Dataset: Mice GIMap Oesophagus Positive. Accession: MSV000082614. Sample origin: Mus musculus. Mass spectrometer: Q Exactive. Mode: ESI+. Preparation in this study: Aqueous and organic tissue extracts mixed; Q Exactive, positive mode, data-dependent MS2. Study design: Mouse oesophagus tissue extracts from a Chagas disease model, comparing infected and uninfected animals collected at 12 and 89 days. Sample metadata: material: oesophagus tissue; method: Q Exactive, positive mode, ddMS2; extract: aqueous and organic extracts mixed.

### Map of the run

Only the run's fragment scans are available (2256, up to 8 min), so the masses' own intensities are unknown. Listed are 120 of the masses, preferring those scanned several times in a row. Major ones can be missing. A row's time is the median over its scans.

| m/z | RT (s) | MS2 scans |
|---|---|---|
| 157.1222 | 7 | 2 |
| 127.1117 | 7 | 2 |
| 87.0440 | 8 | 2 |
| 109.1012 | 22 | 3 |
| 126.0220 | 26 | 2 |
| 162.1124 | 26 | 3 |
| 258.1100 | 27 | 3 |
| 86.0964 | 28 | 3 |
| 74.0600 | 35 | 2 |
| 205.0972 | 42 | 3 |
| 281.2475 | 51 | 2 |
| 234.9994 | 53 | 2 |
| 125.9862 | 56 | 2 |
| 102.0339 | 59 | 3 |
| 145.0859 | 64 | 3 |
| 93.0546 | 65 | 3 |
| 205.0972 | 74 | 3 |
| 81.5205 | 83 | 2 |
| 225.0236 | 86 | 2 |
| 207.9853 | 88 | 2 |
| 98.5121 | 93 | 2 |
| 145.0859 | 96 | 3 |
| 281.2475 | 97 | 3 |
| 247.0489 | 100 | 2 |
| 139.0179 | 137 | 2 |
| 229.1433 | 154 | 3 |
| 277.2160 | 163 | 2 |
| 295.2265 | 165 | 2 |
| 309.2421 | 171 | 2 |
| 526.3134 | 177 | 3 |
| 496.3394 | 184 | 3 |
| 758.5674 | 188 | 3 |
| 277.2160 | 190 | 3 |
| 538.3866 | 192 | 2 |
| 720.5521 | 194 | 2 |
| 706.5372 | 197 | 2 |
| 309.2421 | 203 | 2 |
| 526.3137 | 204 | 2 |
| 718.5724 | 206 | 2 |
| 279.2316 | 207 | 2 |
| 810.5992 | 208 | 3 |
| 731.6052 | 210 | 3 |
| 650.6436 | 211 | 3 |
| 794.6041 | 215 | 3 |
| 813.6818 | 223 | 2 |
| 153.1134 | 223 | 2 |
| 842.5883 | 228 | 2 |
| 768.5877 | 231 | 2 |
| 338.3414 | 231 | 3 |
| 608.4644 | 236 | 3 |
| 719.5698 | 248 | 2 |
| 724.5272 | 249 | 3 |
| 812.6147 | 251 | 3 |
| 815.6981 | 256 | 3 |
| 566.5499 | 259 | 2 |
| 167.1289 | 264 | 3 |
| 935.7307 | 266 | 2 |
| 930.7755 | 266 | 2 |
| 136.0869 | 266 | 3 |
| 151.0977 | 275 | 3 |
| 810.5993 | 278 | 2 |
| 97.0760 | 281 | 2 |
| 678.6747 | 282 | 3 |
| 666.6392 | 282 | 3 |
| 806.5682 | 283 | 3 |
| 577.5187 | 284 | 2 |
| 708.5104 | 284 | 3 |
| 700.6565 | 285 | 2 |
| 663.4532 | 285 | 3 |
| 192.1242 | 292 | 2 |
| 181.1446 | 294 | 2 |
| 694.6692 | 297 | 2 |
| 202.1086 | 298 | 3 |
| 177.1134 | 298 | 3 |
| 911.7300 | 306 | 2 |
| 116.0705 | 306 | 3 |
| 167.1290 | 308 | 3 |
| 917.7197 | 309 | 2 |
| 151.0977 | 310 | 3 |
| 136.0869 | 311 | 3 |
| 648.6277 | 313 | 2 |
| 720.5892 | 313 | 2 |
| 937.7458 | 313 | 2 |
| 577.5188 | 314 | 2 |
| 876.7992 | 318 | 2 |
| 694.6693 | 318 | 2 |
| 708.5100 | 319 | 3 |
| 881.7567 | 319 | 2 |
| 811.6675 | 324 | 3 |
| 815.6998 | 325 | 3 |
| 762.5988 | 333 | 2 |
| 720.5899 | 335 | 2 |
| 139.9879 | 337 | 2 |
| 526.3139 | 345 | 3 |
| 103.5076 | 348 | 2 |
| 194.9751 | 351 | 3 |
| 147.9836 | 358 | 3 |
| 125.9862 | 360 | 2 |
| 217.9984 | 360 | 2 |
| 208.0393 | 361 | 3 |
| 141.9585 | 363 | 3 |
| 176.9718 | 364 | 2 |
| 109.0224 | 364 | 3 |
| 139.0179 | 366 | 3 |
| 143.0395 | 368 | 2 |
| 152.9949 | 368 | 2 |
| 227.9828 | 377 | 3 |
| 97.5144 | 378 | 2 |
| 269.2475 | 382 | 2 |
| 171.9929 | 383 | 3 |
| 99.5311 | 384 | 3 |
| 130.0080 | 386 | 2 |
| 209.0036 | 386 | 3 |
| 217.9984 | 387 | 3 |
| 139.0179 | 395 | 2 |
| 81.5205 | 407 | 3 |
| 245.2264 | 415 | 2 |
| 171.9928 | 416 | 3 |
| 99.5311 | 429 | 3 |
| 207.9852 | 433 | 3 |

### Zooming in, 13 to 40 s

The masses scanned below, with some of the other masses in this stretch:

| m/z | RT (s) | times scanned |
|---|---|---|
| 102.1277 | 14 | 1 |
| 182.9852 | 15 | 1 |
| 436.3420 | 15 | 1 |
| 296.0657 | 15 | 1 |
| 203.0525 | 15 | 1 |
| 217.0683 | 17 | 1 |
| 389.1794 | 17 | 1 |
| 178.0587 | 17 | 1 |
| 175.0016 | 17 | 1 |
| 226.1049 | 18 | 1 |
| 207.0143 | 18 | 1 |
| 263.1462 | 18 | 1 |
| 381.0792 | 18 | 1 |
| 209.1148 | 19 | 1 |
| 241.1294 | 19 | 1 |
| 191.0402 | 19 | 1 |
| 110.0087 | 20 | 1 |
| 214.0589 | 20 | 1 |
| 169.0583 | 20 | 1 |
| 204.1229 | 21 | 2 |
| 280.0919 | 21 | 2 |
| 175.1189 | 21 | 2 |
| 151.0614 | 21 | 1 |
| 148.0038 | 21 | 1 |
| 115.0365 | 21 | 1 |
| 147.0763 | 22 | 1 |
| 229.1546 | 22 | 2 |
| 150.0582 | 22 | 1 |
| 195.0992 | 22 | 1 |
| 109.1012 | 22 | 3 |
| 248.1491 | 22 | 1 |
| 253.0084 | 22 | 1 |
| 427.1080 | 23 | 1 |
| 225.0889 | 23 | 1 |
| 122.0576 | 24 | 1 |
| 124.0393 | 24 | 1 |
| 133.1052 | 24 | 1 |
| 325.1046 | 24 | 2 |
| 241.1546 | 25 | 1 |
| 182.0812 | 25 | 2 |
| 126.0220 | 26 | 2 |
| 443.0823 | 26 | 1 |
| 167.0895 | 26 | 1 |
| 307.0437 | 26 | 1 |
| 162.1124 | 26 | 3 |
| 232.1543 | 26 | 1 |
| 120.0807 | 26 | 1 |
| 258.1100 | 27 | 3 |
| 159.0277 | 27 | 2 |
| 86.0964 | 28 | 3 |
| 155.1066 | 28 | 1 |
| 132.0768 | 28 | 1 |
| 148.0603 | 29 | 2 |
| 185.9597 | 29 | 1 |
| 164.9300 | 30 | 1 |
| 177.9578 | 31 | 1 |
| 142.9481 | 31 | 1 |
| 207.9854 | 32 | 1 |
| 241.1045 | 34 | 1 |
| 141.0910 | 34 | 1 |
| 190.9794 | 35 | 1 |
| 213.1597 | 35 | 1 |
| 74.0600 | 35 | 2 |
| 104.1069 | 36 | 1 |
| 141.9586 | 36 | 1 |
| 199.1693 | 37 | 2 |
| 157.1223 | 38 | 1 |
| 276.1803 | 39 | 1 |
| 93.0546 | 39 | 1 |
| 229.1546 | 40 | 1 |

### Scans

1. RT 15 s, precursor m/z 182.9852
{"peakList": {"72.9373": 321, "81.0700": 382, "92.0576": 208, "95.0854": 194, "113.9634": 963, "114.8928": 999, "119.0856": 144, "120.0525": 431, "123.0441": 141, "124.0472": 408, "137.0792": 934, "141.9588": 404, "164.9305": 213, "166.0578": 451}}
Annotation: Likely inorganic or metal-containing ion. This scan alone may not settle the call.

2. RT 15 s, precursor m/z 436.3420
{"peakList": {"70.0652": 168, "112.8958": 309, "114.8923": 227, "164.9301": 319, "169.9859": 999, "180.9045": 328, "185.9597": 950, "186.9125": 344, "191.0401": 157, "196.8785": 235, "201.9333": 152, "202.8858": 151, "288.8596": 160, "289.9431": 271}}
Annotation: Composition C26H46NO4+; not identified further. This scan alone may not settle the call. Some main peaks are unassigned, so the spectrum may be mixed.

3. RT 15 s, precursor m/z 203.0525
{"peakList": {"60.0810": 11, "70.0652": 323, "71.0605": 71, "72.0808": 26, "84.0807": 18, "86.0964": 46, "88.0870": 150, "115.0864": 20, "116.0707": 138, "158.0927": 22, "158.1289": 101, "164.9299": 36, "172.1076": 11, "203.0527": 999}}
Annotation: Fragments with one fitting formula: 71.0605 C3H7N2+.

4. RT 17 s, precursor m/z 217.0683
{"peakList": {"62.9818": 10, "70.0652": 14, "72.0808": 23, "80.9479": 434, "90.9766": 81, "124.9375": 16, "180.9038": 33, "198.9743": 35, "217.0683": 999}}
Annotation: Likely inorganic or metal-containing ion.

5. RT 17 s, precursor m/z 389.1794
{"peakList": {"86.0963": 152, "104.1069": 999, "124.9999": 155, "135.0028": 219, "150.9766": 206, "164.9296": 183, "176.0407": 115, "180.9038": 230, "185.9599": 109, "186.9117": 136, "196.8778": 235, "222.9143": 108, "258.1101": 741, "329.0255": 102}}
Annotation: Fragments with one fitting formula: 104.1069 C5H14NO+, 86.0963 C5H12N+. Commonly read as 104.1069 (choline), though other structures fit.

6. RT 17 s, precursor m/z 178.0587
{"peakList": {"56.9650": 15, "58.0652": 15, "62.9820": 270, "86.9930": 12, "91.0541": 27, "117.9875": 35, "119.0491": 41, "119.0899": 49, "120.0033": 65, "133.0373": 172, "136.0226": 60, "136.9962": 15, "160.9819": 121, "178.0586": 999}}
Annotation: Composition C6H9N3NaO2+; not identified further.

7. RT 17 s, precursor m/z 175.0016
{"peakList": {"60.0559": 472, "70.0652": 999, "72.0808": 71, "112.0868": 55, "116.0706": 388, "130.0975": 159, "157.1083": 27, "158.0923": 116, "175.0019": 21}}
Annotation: Tentative composition C5H4KN4O+. Another ion of the same compound would help confirm this. Some main peaks are unassigned, so the spectrum may be mixed.

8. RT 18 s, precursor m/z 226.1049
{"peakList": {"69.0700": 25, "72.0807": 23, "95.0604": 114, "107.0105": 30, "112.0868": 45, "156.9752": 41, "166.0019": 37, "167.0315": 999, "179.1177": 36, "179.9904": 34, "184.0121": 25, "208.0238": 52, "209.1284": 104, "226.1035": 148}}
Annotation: Likely Acetylcarnitine, CC(=O)OC(CC(=O)O)C[N+](C)(C)C (C9H17NO4, [M+Na]+).
Structure candidates for C9H18NO4 [M+Na]+, most likely first: Acetylcarnitine, CC(=O)OC(CC(=O)O)C[N+](C)(C)C, p=0.85; something else, p=0.15
Fragment ions: 167.0315: C6H8NaO4+ loss of C3H9N; 226.1035: C9H17NNaO4+ (precursor)

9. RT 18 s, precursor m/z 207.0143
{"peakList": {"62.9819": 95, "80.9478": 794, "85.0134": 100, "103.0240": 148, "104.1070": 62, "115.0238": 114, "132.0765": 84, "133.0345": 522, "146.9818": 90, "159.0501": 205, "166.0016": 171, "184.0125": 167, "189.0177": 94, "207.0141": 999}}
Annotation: Tentative composition C5H9KN2NaO3+. Another ion of the same compound would help confirm this.

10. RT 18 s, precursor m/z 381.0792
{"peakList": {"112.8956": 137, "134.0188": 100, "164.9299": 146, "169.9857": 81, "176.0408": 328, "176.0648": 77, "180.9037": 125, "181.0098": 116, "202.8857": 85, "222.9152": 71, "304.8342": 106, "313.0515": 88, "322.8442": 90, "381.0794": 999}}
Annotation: Likely inorganic or metal-containing ion. This scan alone may not settle the call.

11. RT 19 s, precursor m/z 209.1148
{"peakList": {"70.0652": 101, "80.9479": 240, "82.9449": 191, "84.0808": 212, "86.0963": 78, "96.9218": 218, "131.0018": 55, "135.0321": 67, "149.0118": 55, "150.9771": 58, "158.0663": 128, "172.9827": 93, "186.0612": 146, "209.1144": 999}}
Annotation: Fragments with one fitting formula: 86.0963 C5H12N+, 84.0808 C5H10N+, 70.0652 C4H8N+. Commonly read as 86.0963 (leucine or isoleucine immonium), 84.0808 (lysine or pipecolate immonium), 70.0652 (proline immonium), though other structures fit.

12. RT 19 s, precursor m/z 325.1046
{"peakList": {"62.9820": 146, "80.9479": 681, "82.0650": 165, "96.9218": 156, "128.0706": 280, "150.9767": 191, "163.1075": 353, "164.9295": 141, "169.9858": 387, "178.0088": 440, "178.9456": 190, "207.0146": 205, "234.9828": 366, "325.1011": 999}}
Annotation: Fragments with one fitting formula: 163.1075 C6H15N2O3+, 128.0706 C6H10NO2+, 82.0650 C5H8N+.

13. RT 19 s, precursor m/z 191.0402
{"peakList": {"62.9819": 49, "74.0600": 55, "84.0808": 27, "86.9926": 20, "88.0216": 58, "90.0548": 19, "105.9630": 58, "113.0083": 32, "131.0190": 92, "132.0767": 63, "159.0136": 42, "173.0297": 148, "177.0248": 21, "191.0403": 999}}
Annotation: Precursor loses H2O to 173.0297, CH4O to 159.0136, C2H4O2 to 131.0190.

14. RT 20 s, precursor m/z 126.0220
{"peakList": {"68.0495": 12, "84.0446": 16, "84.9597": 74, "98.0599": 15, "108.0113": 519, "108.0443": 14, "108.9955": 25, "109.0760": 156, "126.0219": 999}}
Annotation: C2H7NO3S, seen as [M+H]+; assigned to Taurine, NCCS(=O)(=O)O. Likely class: Organic sulfonic acids and derivatives.
Structure candidates for C2H7NO3S [M+H]+, most likely first: Taurine, NCCS(=O)(=O)O, p=0.97; something else, p=0.03
Fragment ions: 108.0113: C2H6NO2S+ loss of H2O; 108.9955: C2H5O3S+ loss of NH3; 126.0219: C2H8NO3S+ (precursor)

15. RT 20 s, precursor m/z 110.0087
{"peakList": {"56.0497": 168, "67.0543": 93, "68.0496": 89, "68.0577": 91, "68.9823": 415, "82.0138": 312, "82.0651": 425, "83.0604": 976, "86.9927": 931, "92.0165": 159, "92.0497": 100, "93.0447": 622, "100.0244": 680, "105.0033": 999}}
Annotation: Reads as magnesium adduct ion (MgC3H4NO2+).

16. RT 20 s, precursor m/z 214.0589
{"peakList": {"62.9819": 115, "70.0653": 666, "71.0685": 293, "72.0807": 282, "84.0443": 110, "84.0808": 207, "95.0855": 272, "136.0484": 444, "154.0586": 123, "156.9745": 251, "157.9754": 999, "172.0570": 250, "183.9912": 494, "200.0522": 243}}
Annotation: Tentative composition C6H13KN3O3+. Another ion of the same compound would help confirm this.

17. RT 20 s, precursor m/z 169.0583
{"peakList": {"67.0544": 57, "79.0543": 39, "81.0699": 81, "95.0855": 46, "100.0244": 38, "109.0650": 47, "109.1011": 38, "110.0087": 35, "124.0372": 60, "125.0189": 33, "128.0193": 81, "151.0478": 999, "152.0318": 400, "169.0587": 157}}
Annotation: Likely Glutamine, NC(=O)CCC(N)C(=O)O (C5H10N2O3, [M+Na]+). Likely class: Carboxylic acids and derivatives.
Structure candidates for C5H10N2O3 [M+Na]+, most likely first: Glutamine, NC(=O)CCC(N)C(=O)O, p=0.89; something else, p=0.11
Fragment ions: 67.0544: C5H7+; 124.0372: C4H7NNaO2+ loss of CH3NO; 151.0478: C5H8N2NaO2+ loss of H2O; 152.0318: C5H7NNaO3+ loss of NH3; 169.0587: C5H10N2NaO3+ (precursor)

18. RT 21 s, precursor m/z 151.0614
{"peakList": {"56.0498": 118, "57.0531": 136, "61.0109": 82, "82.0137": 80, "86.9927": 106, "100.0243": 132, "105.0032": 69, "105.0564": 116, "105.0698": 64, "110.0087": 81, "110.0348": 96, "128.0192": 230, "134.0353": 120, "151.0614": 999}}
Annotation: Composition C5H12NO2S+; not identified further. The selected precursor is its M+1 isotope peak.

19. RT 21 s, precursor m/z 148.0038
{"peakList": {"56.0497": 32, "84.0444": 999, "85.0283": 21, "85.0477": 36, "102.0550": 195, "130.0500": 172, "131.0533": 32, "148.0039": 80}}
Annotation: Comes out with scan 14, and the two masses fit one molecule, C2H7NO3S, as [M+H]+ there and [M+Na]+ here. The ion is then C2H7NNaO3S+.

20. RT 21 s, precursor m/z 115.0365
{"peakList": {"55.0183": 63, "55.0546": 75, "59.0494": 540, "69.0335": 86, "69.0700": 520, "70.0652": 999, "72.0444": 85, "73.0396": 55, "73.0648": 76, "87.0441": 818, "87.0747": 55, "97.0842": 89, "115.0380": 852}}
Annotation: Fragments with one fitting formula: 73.0396 C2H5N2O+, 59.0494 C3H7O+.

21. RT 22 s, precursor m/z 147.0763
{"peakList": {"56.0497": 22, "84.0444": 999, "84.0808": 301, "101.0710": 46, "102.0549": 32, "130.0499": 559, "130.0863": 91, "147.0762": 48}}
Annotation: Appears at about the same time as scan 17, and together they fit one molecule, C5H10N2O3, as [M+Na]+ there and [M+H]+ here. [M+H]+ of Glutamine (C5H10N2O3); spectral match. N=C(O)CCC(N)C(=O)O. (Organic acids and derivatives > Carboxylic acids and derivatives).
Fragment ions: 56.0497: C3H6N+ loss of C2H5NO3; 84.0444: C4H6NO+ loss of CH5NO2; 101.0710: C4H9N2O+ loss of CH2O2; 102.0549: C4H8NO2+ loss of CH3NO; 130.0499: C5H8NO3+ loss of NH3; 147.0762: C5H11N2O3+ (precursor)

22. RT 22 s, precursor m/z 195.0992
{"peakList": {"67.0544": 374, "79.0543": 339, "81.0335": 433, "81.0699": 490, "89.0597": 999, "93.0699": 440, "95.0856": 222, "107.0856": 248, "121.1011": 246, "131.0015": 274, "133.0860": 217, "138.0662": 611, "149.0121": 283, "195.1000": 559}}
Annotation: Fragments with one fitting formula: 138.0662 C6H8N3O+, 133.0860 C6H13O3+, 95.0856 C7H11+, 89.0597 C4H9O2+, 81.0699 C6H9+, 67.0544 C5H7+. Commonly read as 133.0860 (polyethylene glycol unit), 89.0597 (polyethylene glycol unit), though other structures fit.

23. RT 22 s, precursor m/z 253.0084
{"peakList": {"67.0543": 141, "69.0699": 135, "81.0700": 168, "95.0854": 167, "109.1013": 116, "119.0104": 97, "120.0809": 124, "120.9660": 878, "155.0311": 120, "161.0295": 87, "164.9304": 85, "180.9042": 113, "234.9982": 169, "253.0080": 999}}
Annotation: Precursor loses H2O to 234.9982, H3PO4 to 155.0311, C5H8O4 to 120.9660. Formula candidates: C5H11NaO8P+ 0.48; C6H11ClNaO7+ 0.37. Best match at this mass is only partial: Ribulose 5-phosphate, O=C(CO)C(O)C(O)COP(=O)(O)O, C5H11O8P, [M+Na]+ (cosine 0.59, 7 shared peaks).

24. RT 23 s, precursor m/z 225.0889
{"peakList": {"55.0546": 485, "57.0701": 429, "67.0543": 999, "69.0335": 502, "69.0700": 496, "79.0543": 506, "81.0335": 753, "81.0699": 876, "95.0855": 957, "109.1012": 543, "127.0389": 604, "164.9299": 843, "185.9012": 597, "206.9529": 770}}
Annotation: Fragments with one fitting formula: 127.0389 C6H7O3+, 95.0855 C7H11+, 81.0699 C6H9+, 81.0335 C5H5O+, 79.0543 C6H7+, 69.0700 C5H9+, 69.0335 C4H5O+, 67.0543 C5H7+, 57.0701 C4H9+, 55.0546 C4H7+.

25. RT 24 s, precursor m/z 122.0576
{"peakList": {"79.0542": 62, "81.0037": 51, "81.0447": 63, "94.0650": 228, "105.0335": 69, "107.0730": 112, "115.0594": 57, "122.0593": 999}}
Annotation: Fragments with one fitting formula: 81.0447 C4H5N2+.

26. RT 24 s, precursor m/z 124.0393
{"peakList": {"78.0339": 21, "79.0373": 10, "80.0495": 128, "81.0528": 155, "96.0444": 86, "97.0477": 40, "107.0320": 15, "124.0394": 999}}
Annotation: Composition C6H6NO2+; not identified further. Likely class: Pyridines and derivatives. This scan alone may not settle the call.
Fragment ions: 78.0339: C5H4N+ loss of CH2O2; 80.0495: C5H6N+ loss of CO2; 96.0444: C5H6NO+ loss of CO; 124.0394: C6H6NO2+ (precursor)

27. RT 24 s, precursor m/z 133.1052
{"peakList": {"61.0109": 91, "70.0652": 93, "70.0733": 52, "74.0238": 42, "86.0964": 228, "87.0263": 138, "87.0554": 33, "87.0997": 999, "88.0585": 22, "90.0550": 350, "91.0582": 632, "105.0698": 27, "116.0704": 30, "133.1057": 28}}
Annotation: Composition C6H14NO2+; not identified further. The selected precursor is its M+1 isotope peak.

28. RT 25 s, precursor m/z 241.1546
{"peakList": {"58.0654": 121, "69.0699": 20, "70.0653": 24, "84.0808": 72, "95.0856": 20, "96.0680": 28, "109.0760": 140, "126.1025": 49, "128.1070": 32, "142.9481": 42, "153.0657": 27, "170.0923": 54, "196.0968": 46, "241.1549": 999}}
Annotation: Tentative composition C12H21N2O3+. This scan alone may not settle the call.
Structure candidates for C12H17NO3 [M+NH4]+, most likely first: Ethamivan, CCN(CC)C(=O)c1ccc(O)c(OC)c1, p=0.27; something else, p=0.73
Fragment ions: 58.0654: C3H8N+; 69.0699: C5H9+; 70.0653: C4H8N+; 84.0808: C5H10N+; 95.0856: C7H11+; 109.0760: C6H9N2+; 128.1070: C7H14NO+; 153.0657: C7H9N2O2+ loss of C5H12O; 196.0968: C10H14NO3+ loss of C2H7N; 241.1549: C12H21N2O3+ (precursor)

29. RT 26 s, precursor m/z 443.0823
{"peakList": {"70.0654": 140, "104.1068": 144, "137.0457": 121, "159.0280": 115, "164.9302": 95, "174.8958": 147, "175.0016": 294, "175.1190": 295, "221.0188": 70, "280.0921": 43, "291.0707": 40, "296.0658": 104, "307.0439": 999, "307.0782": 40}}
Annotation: Fragments with one fitting formula: 137.0457 C5H5N4O+, 104.1068 C5H14NO+, 70.0654 C4H8N+.

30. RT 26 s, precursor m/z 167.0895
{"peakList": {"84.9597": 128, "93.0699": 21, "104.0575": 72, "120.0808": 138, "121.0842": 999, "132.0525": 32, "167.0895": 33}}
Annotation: Tentative composition C9H12NO2+. The selected precursor is its M+1 isotope peak.

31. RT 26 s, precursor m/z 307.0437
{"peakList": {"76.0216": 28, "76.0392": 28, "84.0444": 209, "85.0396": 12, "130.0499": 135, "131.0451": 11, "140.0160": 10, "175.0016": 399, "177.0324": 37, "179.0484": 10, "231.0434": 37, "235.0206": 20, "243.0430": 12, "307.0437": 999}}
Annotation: Precursor loses C5H8O4 to 175.0016. Fragments with one fitting formula: 130.0499 C5H8NO3+, 84.0444 C4H6NO+, 76.0392 C2H6NO2+. Commonly read as 84.0444 (glutamate or glutamine fragment), though other structures fit. Formula candidates: C8H12N4O7P+ 0.46.

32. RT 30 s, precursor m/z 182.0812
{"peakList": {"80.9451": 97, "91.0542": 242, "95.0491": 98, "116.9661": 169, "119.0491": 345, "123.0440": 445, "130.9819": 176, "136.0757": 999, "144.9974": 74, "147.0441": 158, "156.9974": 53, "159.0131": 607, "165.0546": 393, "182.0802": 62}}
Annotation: Likely Tyrosine, NC(Cc1ccc(O)cc1)C(=O)O (C9H11NO3, [M+H]+). Likely class: Carboxylic acids and derivatives.
Structure candidates for C9H11NO3 [M+H]+, most likely first: Tyrosine, NC(Cc1ccc(O)cc1)C(=O)O, p=0.87; something else, p=0.13
Fragment ions: 91.0542: C7H7+ benzyl/tropylium; 95.0491: C6H7O+ (*c1ccc(O)cc1); 119.0491: C8H7O+ loss of CH5NO2; 123.0440: C7H7O2+ loss of C2H5NO; 136.0757: C8H10NO+ tyrosine immonium; 147.0441: C9H7O2+ loss of H2O + NH3; 165.0546: C9H9O3+ loss of NH3; 182.0802: C9H12NO3+ (precursor)

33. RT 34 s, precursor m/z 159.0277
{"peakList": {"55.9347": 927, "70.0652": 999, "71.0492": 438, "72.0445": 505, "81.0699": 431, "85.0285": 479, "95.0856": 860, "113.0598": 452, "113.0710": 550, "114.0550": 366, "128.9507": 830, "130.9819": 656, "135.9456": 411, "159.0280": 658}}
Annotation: Precursor loses C2H2O3 to 85.0285. Fragments with one fitting formula: 85.0285 C4H5O2+, 71.0492 C4H7O+.

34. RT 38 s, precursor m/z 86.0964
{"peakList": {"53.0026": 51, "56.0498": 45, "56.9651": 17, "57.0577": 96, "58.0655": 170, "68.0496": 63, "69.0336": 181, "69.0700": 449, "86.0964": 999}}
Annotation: C5H12N+; most likely C5H11N as [M+H]+. No structure assigned.
Structure candidates for C5H11N [M+H]+, most likely first: pentan-2-imine, CCCC(C)=N, p=0.06; Piperidine, C1CCNCC1, p=0.06; something else, p=0.88
Fragment ions: 56.0498: C3H6N+ loss of C2H6; 58.0655: C3H8N+ loss of C2H4; 69.0700: C5H9+ loss of NH3; 86.0964: C5H12N+ (precursor)

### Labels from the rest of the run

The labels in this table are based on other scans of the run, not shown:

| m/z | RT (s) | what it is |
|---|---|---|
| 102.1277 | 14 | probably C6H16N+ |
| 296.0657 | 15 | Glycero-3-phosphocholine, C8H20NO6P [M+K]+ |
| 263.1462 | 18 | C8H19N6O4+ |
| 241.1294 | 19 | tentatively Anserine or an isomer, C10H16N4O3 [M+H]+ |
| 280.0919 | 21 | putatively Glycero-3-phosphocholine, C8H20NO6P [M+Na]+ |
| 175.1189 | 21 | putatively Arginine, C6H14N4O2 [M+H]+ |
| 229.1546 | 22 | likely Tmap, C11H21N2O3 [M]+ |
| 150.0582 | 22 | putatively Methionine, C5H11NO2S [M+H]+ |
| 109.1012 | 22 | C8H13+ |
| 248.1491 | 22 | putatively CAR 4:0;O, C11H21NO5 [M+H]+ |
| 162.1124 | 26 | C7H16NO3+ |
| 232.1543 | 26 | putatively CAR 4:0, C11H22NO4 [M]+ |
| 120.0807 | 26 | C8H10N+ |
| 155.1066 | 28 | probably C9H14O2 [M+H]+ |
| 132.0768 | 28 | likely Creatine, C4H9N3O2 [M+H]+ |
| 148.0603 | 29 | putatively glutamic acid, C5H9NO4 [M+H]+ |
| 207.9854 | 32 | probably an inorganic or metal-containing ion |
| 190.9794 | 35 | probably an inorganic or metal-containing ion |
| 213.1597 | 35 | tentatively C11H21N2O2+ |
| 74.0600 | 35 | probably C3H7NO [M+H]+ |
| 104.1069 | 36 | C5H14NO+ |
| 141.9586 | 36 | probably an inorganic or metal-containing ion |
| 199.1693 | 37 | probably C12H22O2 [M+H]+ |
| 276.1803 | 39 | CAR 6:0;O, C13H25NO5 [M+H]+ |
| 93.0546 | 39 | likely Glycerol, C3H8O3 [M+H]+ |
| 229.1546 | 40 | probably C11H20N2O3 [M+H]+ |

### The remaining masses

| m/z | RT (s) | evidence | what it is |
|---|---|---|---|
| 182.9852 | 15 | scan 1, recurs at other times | probably an inorganic or metal-containing ion (perhaps background, or a peak's tail) |
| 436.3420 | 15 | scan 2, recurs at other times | probably C26H46NO4+ (the spectrum may be mixed) (perhaps background, or a peak's tail) |
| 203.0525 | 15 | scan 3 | unlabelled |
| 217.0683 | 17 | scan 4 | probably an inorganic or metal-containing ion |
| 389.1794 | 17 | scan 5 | unlabelled |
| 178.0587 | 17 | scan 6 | probably C6H9N3NaO2+ |
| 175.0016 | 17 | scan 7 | tentatively C5H4KN4O+ (the spectrum may be mixed) |
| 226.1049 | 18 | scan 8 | likely Acetylcarnitine, C9H17NO4 [M+Na]+ |
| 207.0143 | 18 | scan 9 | tentatively C5H9KN2NaO3+ |
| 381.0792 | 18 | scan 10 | probably an inorganic or metal-containing ion |
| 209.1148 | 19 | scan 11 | unlabelled |
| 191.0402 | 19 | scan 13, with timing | probably [M+2Na-H]+ of the molecule that gives 147.0763 (putatively Glutamine) |
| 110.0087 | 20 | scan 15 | probably a magnesium adduct ion |
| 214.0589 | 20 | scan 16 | tentatively C6H13KN3O3+ |
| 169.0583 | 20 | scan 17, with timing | probably [M+Na]+ of the molecule that gives 147.0763 (putatively Glutamine) |
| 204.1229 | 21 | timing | probably [M+H]+ of the molecule that gives 226.1049 (likely Acetylcarnitine) |
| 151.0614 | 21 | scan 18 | perhaps an isotope peak of C5H12NO2S+ |
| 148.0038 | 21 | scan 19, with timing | probably [M+Na]+ of the molecule that gives 126.0220 (Taurine) |
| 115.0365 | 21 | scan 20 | unlabelled |
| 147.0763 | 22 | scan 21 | putatively Glutamine, C5H10N2O3 [M+H]+ |
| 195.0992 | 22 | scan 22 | unlabelled |
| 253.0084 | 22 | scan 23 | unlabelled |
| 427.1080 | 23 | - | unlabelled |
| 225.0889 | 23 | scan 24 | unlabelled |
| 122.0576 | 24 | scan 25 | unlabelled |
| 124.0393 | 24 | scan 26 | probably C6H6NO2+ |
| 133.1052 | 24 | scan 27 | perhaps an isotope peak of C6H14NO2+ |
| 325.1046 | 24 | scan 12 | unlabelled |
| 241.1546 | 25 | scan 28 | tentatively C12H21N2O3+ |
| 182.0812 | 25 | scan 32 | likely Tyrosine, C9H11NO3 [M+H]+ |
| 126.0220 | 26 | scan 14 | Taurine, C2H7NO3S [M+H]+ |
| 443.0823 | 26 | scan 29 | unlabelled |
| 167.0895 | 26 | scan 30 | perhaps an isotope peak of C9H12NO2+ |
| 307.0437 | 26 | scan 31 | unlabelled |
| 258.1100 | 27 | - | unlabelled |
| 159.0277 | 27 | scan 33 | unlabelled |
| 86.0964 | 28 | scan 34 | probably C5H11N [M+H]+ |
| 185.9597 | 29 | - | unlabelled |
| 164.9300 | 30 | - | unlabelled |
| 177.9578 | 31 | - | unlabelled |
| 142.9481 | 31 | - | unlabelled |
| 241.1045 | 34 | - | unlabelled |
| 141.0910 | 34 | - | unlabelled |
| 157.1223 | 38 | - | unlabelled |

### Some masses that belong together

- At 18 s, 2 masses probably come from one molecule, likely Acetylcarnitine (C9H17NO4): 226.1049 [M+Na]+ and 204.1229 [M+H]+.
- At 22 s, 3 masses probably come from one molecule, putatively Glutamine (C5H10N2O3): 147.0763 [M+H]+, 169.0583 [M+Na]+ and 191.0402 [M+2Na-H]+.
- At 26 s, 2 masses probably come from one molecule, Taurine (C2H7NO3S): 126.0220 [M+H]+ and 148.0038 [M+Na]+.